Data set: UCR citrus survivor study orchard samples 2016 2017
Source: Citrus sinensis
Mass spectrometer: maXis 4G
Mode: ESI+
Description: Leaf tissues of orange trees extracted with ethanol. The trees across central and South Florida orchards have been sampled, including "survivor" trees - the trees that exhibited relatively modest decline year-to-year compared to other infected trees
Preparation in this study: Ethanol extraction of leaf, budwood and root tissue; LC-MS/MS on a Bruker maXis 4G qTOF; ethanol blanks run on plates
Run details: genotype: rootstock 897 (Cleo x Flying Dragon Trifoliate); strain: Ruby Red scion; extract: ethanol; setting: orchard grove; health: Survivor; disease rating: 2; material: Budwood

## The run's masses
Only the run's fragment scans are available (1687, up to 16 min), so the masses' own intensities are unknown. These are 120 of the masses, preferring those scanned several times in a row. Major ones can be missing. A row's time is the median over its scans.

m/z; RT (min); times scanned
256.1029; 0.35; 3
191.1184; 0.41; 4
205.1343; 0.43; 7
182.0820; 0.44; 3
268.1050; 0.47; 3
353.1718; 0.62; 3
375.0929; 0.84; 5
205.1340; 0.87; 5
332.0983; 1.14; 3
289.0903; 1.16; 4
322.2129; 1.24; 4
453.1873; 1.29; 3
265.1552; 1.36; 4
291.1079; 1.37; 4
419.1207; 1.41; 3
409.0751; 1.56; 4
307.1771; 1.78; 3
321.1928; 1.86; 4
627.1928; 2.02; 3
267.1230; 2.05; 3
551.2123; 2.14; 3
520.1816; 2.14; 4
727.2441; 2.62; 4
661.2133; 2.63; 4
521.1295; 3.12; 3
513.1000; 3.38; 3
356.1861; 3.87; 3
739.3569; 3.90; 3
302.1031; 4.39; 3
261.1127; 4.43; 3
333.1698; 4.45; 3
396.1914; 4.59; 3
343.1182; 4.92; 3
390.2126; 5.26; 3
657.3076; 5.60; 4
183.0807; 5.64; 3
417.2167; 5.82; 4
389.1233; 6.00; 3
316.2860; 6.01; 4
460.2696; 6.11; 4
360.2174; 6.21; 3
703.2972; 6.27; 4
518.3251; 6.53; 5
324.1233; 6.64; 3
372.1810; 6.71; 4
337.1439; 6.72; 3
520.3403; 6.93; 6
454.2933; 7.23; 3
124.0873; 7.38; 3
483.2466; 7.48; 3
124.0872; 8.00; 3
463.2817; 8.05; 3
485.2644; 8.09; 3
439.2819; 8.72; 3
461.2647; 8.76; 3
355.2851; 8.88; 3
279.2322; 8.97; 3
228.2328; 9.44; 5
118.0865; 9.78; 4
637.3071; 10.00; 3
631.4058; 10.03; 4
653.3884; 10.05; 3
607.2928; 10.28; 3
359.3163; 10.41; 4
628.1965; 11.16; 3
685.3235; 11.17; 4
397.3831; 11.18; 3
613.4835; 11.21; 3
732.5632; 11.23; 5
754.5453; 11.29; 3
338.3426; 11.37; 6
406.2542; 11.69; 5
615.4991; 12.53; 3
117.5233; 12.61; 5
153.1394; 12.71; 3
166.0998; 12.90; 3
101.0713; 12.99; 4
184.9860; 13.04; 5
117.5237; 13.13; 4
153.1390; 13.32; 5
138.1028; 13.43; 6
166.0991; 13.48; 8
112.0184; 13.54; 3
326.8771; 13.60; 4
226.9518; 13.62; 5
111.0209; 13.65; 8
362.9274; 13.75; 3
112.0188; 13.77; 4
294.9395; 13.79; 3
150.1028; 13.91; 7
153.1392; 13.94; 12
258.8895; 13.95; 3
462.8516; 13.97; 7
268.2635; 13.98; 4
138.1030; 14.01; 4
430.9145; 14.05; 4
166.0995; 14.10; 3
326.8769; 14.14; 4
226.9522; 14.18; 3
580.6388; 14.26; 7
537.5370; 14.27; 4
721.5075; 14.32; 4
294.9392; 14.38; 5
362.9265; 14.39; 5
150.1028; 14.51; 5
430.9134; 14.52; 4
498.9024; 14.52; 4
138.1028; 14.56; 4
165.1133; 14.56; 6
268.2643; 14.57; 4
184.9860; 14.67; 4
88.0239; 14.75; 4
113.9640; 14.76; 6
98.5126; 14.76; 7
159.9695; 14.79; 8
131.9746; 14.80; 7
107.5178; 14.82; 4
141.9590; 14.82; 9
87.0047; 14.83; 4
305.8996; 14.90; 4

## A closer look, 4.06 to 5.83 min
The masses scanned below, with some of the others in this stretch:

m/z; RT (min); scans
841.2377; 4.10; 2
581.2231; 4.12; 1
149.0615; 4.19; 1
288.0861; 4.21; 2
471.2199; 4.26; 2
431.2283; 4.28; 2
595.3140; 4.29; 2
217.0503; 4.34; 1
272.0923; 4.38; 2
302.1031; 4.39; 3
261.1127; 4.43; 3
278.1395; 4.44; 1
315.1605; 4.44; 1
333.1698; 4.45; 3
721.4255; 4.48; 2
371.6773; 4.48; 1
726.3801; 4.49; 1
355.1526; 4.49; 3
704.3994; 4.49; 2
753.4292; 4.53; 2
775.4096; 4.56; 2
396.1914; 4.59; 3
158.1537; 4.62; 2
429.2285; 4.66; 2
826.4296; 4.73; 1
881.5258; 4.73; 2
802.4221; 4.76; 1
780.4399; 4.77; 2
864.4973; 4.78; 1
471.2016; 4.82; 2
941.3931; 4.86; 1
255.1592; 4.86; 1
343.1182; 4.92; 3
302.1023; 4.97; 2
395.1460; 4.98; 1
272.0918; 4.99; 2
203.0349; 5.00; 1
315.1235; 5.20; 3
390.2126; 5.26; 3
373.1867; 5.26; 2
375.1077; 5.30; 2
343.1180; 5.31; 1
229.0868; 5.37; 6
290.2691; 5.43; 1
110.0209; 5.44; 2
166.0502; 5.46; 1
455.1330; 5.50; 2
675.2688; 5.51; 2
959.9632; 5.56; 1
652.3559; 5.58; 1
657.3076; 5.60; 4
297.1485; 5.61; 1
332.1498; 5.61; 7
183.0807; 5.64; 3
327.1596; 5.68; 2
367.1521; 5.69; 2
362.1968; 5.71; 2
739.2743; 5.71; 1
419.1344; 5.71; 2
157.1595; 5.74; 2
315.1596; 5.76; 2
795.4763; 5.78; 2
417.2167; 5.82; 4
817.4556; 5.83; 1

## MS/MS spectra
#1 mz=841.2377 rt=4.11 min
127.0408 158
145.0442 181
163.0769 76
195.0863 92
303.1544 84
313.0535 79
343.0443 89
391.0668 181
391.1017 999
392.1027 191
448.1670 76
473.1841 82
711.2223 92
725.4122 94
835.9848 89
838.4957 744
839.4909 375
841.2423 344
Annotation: Ion formula probably C37H45O22+. A better scan would help confirm this.

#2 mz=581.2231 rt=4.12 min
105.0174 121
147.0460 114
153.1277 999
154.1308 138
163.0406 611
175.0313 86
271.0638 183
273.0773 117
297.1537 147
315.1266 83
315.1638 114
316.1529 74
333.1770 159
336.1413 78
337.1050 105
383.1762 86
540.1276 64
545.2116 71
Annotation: Ion formula probably C28H37O13+. A better scan would help confirm this.

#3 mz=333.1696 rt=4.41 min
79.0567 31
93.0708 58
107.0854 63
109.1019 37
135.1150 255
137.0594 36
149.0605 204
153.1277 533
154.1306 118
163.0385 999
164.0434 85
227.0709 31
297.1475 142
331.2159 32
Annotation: [M+H]+ of C19H24O5; best candidate, uncertain: Marmin, CC(=CCOc1ccc2ccc(=O)oc2c1)CCC(O)C(C)(C)O.
Candidates for C19H24O5 [M+H]+, with the chance of each: Marmin, CC(=CCOc1ccc2ccc(=O)oc2c1)CCC(O)C(C)(C)O: 62%; not listed: 38%
Annotated peaks: 163.0385: C9H7O3+; 153.1277: C10H17O+; 149.0605: C9H9O2+; 107.0854: C8H11+; 93.0708: C7H9+

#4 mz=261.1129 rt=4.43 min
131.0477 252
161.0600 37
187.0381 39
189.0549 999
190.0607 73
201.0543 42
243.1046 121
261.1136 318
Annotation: Composition C15H17O4+; not identified further. A better scan would help confirm this.
Annotated peaks: 261.1136: precursor; 201.0543: C12H9O3+ loss of C3H8O; 189.0549: C11H9O3+ loss of C4H8O

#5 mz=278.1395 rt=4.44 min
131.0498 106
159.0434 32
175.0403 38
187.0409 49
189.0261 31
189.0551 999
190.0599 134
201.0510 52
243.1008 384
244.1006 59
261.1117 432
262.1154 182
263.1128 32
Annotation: Composition C15H20NO4+; not identified further. Class: Coumarins and derivatives.
Annotated peaks: 261.1117: C15H17O4+ loss of NH3; 243.1008: C15H15O3+ loss of H2O + NH3; 189.0551: C11H9O3+ loss of C4H11NO; 131.0498: C9H7O+

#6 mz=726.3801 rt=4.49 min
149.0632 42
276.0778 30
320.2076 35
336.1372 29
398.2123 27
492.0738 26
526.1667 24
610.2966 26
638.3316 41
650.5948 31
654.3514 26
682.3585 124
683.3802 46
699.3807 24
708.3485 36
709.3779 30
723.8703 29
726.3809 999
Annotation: Ion formula probably C34H53N7NaO9+. A better scan would help confirm this.
Annotated peaks: 726.3809: precursor; 709.3779: C34H52N7NaO8+•; 654.3514: C34H48N5O8+; 638.3316: C32H44N7O7+; 526.1667: C21H25N7NaO8+

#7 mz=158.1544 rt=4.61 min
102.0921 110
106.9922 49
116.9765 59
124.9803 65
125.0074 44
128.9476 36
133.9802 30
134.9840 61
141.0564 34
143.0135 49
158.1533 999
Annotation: Likely formula C9H19NO ([M+H]+, ion C9H20NO+).

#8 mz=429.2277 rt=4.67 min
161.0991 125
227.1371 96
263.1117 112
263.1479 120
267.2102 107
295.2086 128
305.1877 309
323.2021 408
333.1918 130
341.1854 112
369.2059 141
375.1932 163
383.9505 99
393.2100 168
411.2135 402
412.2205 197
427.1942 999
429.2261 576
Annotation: Ion formula probably C25H33O6+.

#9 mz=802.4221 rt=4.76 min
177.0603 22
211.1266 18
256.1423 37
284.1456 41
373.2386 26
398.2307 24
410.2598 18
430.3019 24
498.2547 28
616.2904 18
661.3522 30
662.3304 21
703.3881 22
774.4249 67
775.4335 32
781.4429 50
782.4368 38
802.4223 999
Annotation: Likely formula C39H57N9O8 ([M+Na]+, ion C39H57N9NaO8+). Class: Carboxylic acids and derivatives. Another ion of the same compound would help confirm this.
Annotated peaks: 802.4223: precursor; 774.4249: C38H57N9NaO7+ loss of CO; 703.3881: C35H52N8NaO6+ loss of C4H5NO2; 256.1423: C13H19N3NaO+

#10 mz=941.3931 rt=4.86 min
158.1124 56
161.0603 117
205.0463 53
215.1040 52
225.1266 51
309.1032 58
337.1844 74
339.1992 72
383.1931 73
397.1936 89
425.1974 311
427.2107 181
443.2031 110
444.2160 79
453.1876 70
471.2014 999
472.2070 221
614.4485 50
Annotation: [2M+H]+ of C26H30O8; a weak lead is Limonin, CC1(C)OC2CC(=O)OCC23C1CC(=O)C1(C)C3CCC2(C)C(c3ccoc3)OC(=O)C3OC321 or something close to it. Another ion of the same compound would help confirm this.
Annotated peaks: 471.2014: C26H31O8+; 453.1876: C33H25O2+; 443.2031: C32H27O2+; 427.2107: C25H31O6+; 425.1974: C25H29O6+; 383.1931: C16H31O10+; 225.1266: C16H17O+; 161.0603: C10H9O2+

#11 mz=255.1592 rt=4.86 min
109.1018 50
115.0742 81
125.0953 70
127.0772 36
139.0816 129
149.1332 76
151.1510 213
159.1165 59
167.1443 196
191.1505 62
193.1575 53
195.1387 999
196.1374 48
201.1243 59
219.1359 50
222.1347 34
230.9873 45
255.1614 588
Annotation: Candidate ion formulas, none certain: C14H23O4+ 0.32. Precursor loses C2H4O2 to 195.1387. Fragments with one fitting formula: 149.1332 C11H17+, 109.1018 C8H13+.

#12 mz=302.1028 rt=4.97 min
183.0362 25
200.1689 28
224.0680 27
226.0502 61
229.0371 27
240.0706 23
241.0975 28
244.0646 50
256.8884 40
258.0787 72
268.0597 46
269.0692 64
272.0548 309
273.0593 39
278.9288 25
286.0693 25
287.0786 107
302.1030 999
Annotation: Composition C16H16NO5+; not identified further. Class: Quinolines and derivatives.
Candidates for C16H15NO5 [M+H]+, with the chance of each: Citrusinine I, COc1cc(O)c2c(=O)c3cccc(O)c3n(C)c2c1OC: 18%; Citpressine I, COc1cc(O)c2c(=O)c3ccc(O)c(OC)c3n(C)c2c1: 8%; 1,5-dihydroxy-2,3-dimethoxy-10-methyl-9-acridone, COc1cc2c(c(O)c1OC)c(=O)c1cccc(O)c1n2C: 7%; not listed: 67%
Annotated peaks: 302.1030: precursor; 287.0786: C15H13NO5+•; 272.0548: C14H10NO5+ loss of C2H6; 269.0692: C15H11NO4+•; 268.0597: C15H10NO4+; 226.0502: C13H8NO3+ loss of C3H8O2

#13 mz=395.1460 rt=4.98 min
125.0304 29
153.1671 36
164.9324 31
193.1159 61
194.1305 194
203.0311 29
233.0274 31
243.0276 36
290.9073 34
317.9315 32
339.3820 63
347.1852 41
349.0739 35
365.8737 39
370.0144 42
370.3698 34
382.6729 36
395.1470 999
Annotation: Ion formula probably C21H24NaO6+. A better scan would help confirm this.

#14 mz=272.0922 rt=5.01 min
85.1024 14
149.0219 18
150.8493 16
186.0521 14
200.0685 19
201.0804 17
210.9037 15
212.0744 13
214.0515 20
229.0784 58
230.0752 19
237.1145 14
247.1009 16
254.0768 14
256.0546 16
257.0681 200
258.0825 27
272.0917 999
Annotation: Ion formula probably C15H14NO4+.
Candidates for C15H13NO4 [M+H]+, with the chance of each: 6,8-dimethoxy-3-methyl-9H-carbazole-1,4-dione, COc1cc(OC)c2[nH]c3c(c2c1)C(=O)C(C)=CC3=O: 6%; 5,8-dimethoxy-3-methyl-9H-carbazole-1,4-dione, COc1ccc(OC)c2c3c([nH]c12)C(=O)C=C(C)C3=O: 4%; 2-(2,6-dimethoxyphenyl)-1,3-benzoxazol-5-ol, COc1cccc(OC)c1-c1nc2cc(O)ccc2o1: 3%; not listed: 87%
Annotated peaks: 272.0917: precursor; 257.0681: C14H11NO4+•

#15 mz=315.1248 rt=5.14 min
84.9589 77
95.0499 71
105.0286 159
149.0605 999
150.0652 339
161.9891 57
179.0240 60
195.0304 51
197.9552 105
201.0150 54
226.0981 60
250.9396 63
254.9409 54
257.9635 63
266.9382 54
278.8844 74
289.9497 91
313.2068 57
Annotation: [M+H]+ of C18H18O5; best candidate, uncertain: Diethylene glycol dibenzoate, O=C(OCCOCCOC(=O)c1ccccc1)c1ccccc1. A better scan would help confirm this.
Candidates for C18H18O5 [M+H]+, with the chance of each: Diethylene glycol dibenzoate, O=C(OCCOCCOC(=O)c1ccccc1)c1ccccc1: 62%; not listed: 38%
Annotated peaks: 149.0605: C9H9O2+; 95.0499: C6H7O+

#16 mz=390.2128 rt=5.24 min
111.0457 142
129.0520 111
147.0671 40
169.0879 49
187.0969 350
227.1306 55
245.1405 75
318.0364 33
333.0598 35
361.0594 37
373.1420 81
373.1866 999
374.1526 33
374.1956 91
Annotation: Likely formula C18H28O8 ([M+NH4]+, ion C18H32NO8+). A better scan would help confirm this.
Candidates for C18H28O8 [M+NH4]+, with the chance of each: O=C1CCCCC(=O)OCCCOC(=O)CCCCC(=O)OCCCO1 (in silico): 8%; CC1COC(=O)CCCCC(=O)OC(C)COC(=O)CCCCC(=O)O1 (in silico): 5%; CC1COC(=O)CCCCC(=O)OCC(C)OC(=O)CCCCC(=O)O1 (in silico): 3%; not listed: 84%
Annotated peaks: 373.1866: C18H29O8+ loss of NH3; 187.0969: C9H15O4+

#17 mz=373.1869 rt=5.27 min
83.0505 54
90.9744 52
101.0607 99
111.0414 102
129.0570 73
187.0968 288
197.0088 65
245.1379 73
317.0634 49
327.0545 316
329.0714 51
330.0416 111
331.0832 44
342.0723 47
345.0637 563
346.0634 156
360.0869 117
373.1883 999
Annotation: Appears at about the same time as scan 16, and the two masses fit one molecule, C18H28O8, as [M+NH4]+ there and [M+H]+ here. That would make the ion C18H29O8+.

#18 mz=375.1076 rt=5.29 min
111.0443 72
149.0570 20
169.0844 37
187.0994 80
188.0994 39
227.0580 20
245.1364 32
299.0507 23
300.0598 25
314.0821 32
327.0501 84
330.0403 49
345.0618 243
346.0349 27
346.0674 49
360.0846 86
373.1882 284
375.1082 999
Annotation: Composition C19H19O8+; not identified further. A better scan would help confirm this.

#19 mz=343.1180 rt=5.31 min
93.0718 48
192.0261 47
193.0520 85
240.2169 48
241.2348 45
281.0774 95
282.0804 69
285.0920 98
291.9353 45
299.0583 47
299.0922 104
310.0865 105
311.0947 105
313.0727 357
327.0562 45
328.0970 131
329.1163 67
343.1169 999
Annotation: Composition C19H19O6+; not identified further.

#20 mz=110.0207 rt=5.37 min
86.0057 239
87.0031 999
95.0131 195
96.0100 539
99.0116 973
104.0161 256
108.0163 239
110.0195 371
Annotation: Likely inorganic or metal-containing ion. A better scan would help confirm this.

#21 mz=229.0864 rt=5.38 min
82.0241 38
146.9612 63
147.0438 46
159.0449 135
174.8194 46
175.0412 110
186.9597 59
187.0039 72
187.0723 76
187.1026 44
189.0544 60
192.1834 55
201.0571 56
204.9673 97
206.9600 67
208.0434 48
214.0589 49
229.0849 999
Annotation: Composition C14H13O3+; not identified further.

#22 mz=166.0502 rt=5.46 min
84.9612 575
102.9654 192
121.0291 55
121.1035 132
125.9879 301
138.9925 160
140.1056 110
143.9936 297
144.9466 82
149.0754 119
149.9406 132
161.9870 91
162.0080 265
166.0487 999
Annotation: Ion formula probably C8H8NO3+. A better scan would help confirm this. Much of the strong signal is not assigned to this ion.

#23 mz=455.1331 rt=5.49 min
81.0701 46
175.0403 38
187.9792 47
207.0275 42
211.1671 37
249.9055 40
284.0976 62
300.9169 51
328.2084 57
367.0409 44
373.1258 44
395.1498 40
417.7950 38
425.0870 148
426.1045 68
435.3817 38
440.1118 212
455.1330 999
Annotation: Composition C22H24NaO9+; not identified further. A better scan would help confirm this.

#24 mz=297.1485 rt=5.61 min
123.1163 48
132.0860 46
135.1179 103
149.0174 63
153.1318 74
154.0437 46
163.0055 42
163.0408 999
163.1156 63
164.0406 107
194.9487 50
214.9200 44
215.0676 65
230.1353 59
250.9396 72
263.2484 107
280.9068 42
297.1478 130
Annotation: Likely formula C19H20O3 ([M+H]+, ion C19H21O3+). Much of the strong signal is not assigned to this ion.

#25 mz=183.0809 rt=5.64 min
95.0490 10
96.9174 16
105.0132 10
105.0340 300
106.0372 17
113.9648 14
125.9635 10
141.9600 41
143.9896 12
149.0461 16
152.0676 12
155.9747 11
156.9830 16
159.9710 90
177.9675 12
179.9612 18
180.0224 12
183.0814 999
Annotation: C13H10O, seen as [M+H]+; assigned to Benzophenone, O=C(c1ccccc1)c1ccccc1. Class: Benzene and substituted derivatives.
Candidates for C13H10O [M+H]+, with the chance of each: Benzophenone, O=C(c1ccccc1)c1ccccc1: 90%; not listed: 10%
Annotated peaks: 183.0814: precursor; 105.0340: C7H5O+ benzoyl

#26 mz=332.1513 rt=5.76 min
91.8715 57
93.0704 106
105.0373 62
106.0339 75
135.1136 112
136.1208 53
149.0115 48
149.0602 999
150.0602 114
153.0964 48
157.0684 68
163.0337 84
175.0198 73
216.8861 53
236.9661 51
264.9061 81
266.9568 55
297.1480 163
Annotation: Ion formula probably C18H22NO5+. A better scan would help confirm this.
Annotated peaks: 149.0602: C9H9O2+; 93.0704: C7H9+

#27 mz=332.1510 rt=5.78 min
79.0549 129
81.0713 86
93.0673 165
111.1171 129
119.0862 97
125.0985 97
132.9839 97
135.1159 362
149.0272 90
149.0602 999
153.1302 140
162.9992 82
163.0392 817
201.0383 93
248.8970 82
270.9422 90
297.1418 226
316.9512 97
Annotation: Composition C18H22NO5+; not identified further. A better scan would help confirm this.
Annotated peaks: 163.0392: C9H7O3+; 149.0602: C9H9O2+; 119.0862: C9H11+; 111.1171: C8H15+; 79.0549: C6H7+

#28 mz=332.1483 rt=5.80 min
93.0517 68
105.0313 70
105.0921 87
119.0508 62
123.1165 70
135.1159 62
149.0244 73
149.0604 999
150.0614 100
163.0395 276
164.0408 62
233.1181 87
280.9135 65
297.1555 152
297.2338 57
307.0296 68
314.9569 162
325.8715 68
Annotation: Ion formula probably C18H22NO5+. A better scan would help confirm this.
Annotated peaks: 233.1181: C14H17O3+ loss of C4H5NO2; 163.0395: C9H7O3+; 149.0604: C9H9O2+; 149.0244: C8H5O3+; 123.1165: C9H15+; 105.0921: C5H13O2+

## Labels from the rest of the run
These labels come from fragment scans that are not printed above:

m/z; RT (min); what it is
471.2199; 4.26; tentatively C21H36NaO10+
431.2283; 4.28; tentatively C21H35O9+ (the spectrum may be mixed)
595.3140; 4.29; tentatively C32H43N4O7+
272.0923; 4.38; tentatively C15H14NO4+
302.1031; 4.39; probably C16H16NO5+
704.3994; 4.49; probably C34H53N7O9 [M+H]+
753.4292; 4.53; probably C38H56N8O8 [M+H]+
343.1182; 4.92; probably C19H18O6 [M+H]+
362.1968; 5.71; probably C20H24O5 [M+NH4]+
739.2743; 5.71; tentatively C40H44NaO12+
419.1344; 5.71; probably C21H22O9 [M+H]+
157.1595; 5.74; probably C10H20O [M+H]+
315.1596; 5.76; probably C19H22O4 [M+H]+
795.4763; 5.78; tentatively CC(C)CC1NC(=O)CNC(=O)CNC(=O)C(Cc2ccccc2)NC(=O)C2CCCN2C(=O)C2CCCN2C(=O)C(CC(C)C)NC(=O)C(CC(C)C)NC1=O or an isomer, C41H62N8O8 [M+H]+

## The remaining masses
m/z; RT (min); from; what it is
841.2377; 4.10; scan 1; tentatively C37H45O22+
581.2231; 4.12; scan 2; tentatively C28H37O13+
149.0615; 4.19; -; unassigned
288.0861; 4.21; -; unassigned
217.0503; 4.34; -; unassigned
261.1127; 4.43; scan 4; probably C15H17O4+
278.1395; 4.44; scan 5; C15H20NO4+
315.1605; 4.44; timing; probably [M+H-H2O]+ of the molecule that gives 333.1698 (tentatively Marmin)
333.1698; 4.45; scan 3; tentatively Marmin, C19H24O5 [M+H]+
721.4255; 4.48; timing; probably [M+NH4]+ of the molecule that gives 704.3994 (C34H53N7O9)
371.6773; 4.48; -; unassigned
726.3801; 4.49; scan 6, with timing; probably [M+Na]+ of the molecule that gives 704.3994 (C34H53N7O9)
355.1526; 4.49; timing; probably [M+Na]+ of the molecule that gives 333.1698 (tentatively Marmin)
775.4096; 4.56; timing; probably [M+Na]+ of the molecule that gives 753.4292 (C38H56N8O8)
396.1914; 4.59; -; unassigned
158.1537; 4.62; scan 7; probably C9H19NO [M+H]+
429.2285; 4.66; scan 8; tentatively C25H33O6+
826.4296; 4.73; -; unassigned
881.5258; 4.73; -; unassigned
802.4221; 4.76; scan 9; probably C39H57N9O8 [M+Na]+
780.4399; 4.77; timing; probably [M+H]+ of the molecule that gives 802.4221 (C39H57N9O8)
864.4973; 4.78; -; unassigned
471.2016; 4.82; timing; probably [M+H]+ of the molecule that gives 941.3931 (tentatively Limonin or an isomer)
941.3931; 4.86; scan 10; tentatively Limonin or an isomer, C26H30O8 [2M+H]+
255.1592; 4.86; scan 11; unassigned
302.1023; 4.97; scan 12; C16H16NO5+
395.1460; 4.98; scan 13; tentatively C21H24NaO6+
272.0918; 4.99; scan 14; tentatively C15H14NO4+
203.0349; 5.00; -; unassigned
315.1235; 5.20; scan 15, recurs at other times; tentatively Diethylene glycol dibenzoate, C18H18O5 [M+H]+, usually a lab contaminant (perhaps background, or a peak's tail)
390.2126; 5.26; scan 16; probably C18H28O8 [M+NH4]+
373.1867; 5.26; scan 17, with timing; probably [M+H]+ of the molecule that gives 390.2126 (C18H28O8)
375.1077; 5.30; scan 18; probably C19H19O8+
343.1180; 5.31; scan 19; probably C19H19O6+
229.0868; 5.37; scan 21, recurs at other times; probably C14H13O3+ (perhaps background, or a peak's tail)
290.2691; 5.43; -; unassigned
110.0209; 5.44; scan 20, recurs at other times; probably an inorganic or metal-containing ion (perhaps background, or a peak's tail)
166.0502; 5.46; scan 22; tentatively C8H8NO3+ (the spectrum may be mixed)
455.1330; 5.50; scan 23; probably C22H24NaO9+
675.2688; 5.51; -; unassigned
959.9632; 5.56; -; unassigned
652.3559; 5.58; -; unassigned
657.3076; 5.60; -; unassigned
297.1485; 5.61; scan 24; probably C19H20O3 [M+H]+ (the spectrum may be mixed)
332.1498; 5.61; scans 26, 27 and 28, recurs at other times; tentatively C18H22NO5+ (perhaps background, or a peak's tail)
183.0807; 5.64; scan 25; Benzophenone, C13H10O [M+H]+, usually a lab contaminant
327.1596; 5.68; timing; probably [M+H-H2O]+ of the molecule that gives 362.1968 (C20H24O5)
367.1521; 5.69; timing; probably [M+Na]+ of the molecule that gives 362.1968 (C20H24O5)
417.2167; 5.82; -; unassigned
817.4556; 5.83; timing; probably [M+Na]+ of the molecule that gives 795.4763 (C41H62N8O8)

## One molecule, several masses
- At 4.45 min, 3 masses probably come from one molecule, tentatively Marmin (C19H24O5): 333.1698 [M+H]+, 355.1526 [M+Na]+ and 315.1605 [M+H-H2O]+.
- At 4.49 min, 3 masses probably come from one molecule, C34H53N7O9: 704.3994 [M+H]+, 726.3801 [M+Na]+ and 721.4255 [M+NH4]+.
- At 4.53 min, 2 masses probably come from one molecule, C38H56N8O8: 753.4292 [M+H]+ and 775.4096 [M+Na]+.
- At 4.76 min, 2 masses probably come from one molecule, C39H57N9O8: 802.4221 [M+Na]+ and 780.4399 [M+H]+.
- At 4.86 min, 2 masses probably come from one molecule, tentatively Limonin or an isomer (C26H30O8): 941.3931 [2M+H]+ and 471.2016 [M+H]+.
- At 5.26 min, 2 masses probably come from one molecule, C18H28O8: 390.2126 [M+NH4]+ and 373.1867 [M+H]+.
- At 5.71 min, 3 masses probably come from one molecule, C20H24O5: 362.1968 [M+NH4]+, 367.1521 [M+Na]+ and 327.1596 [M+H-H2O]+.
- At 5.78 min, 2 masses probably come from one molecule, tentatively CC(C)CC1NC(=O)CNC(=O)CNC(=O)C(Cc2ccccc2)NC(=O)C2CCCN2C(=O)C2CCCN2C(=O)C(CC(C)C)NC(=O)C(CC(C)C)NC1=O or an isomer (C41H62N8O8): 795.4763 [M+H]+ and 817.4556 [M+Na]+.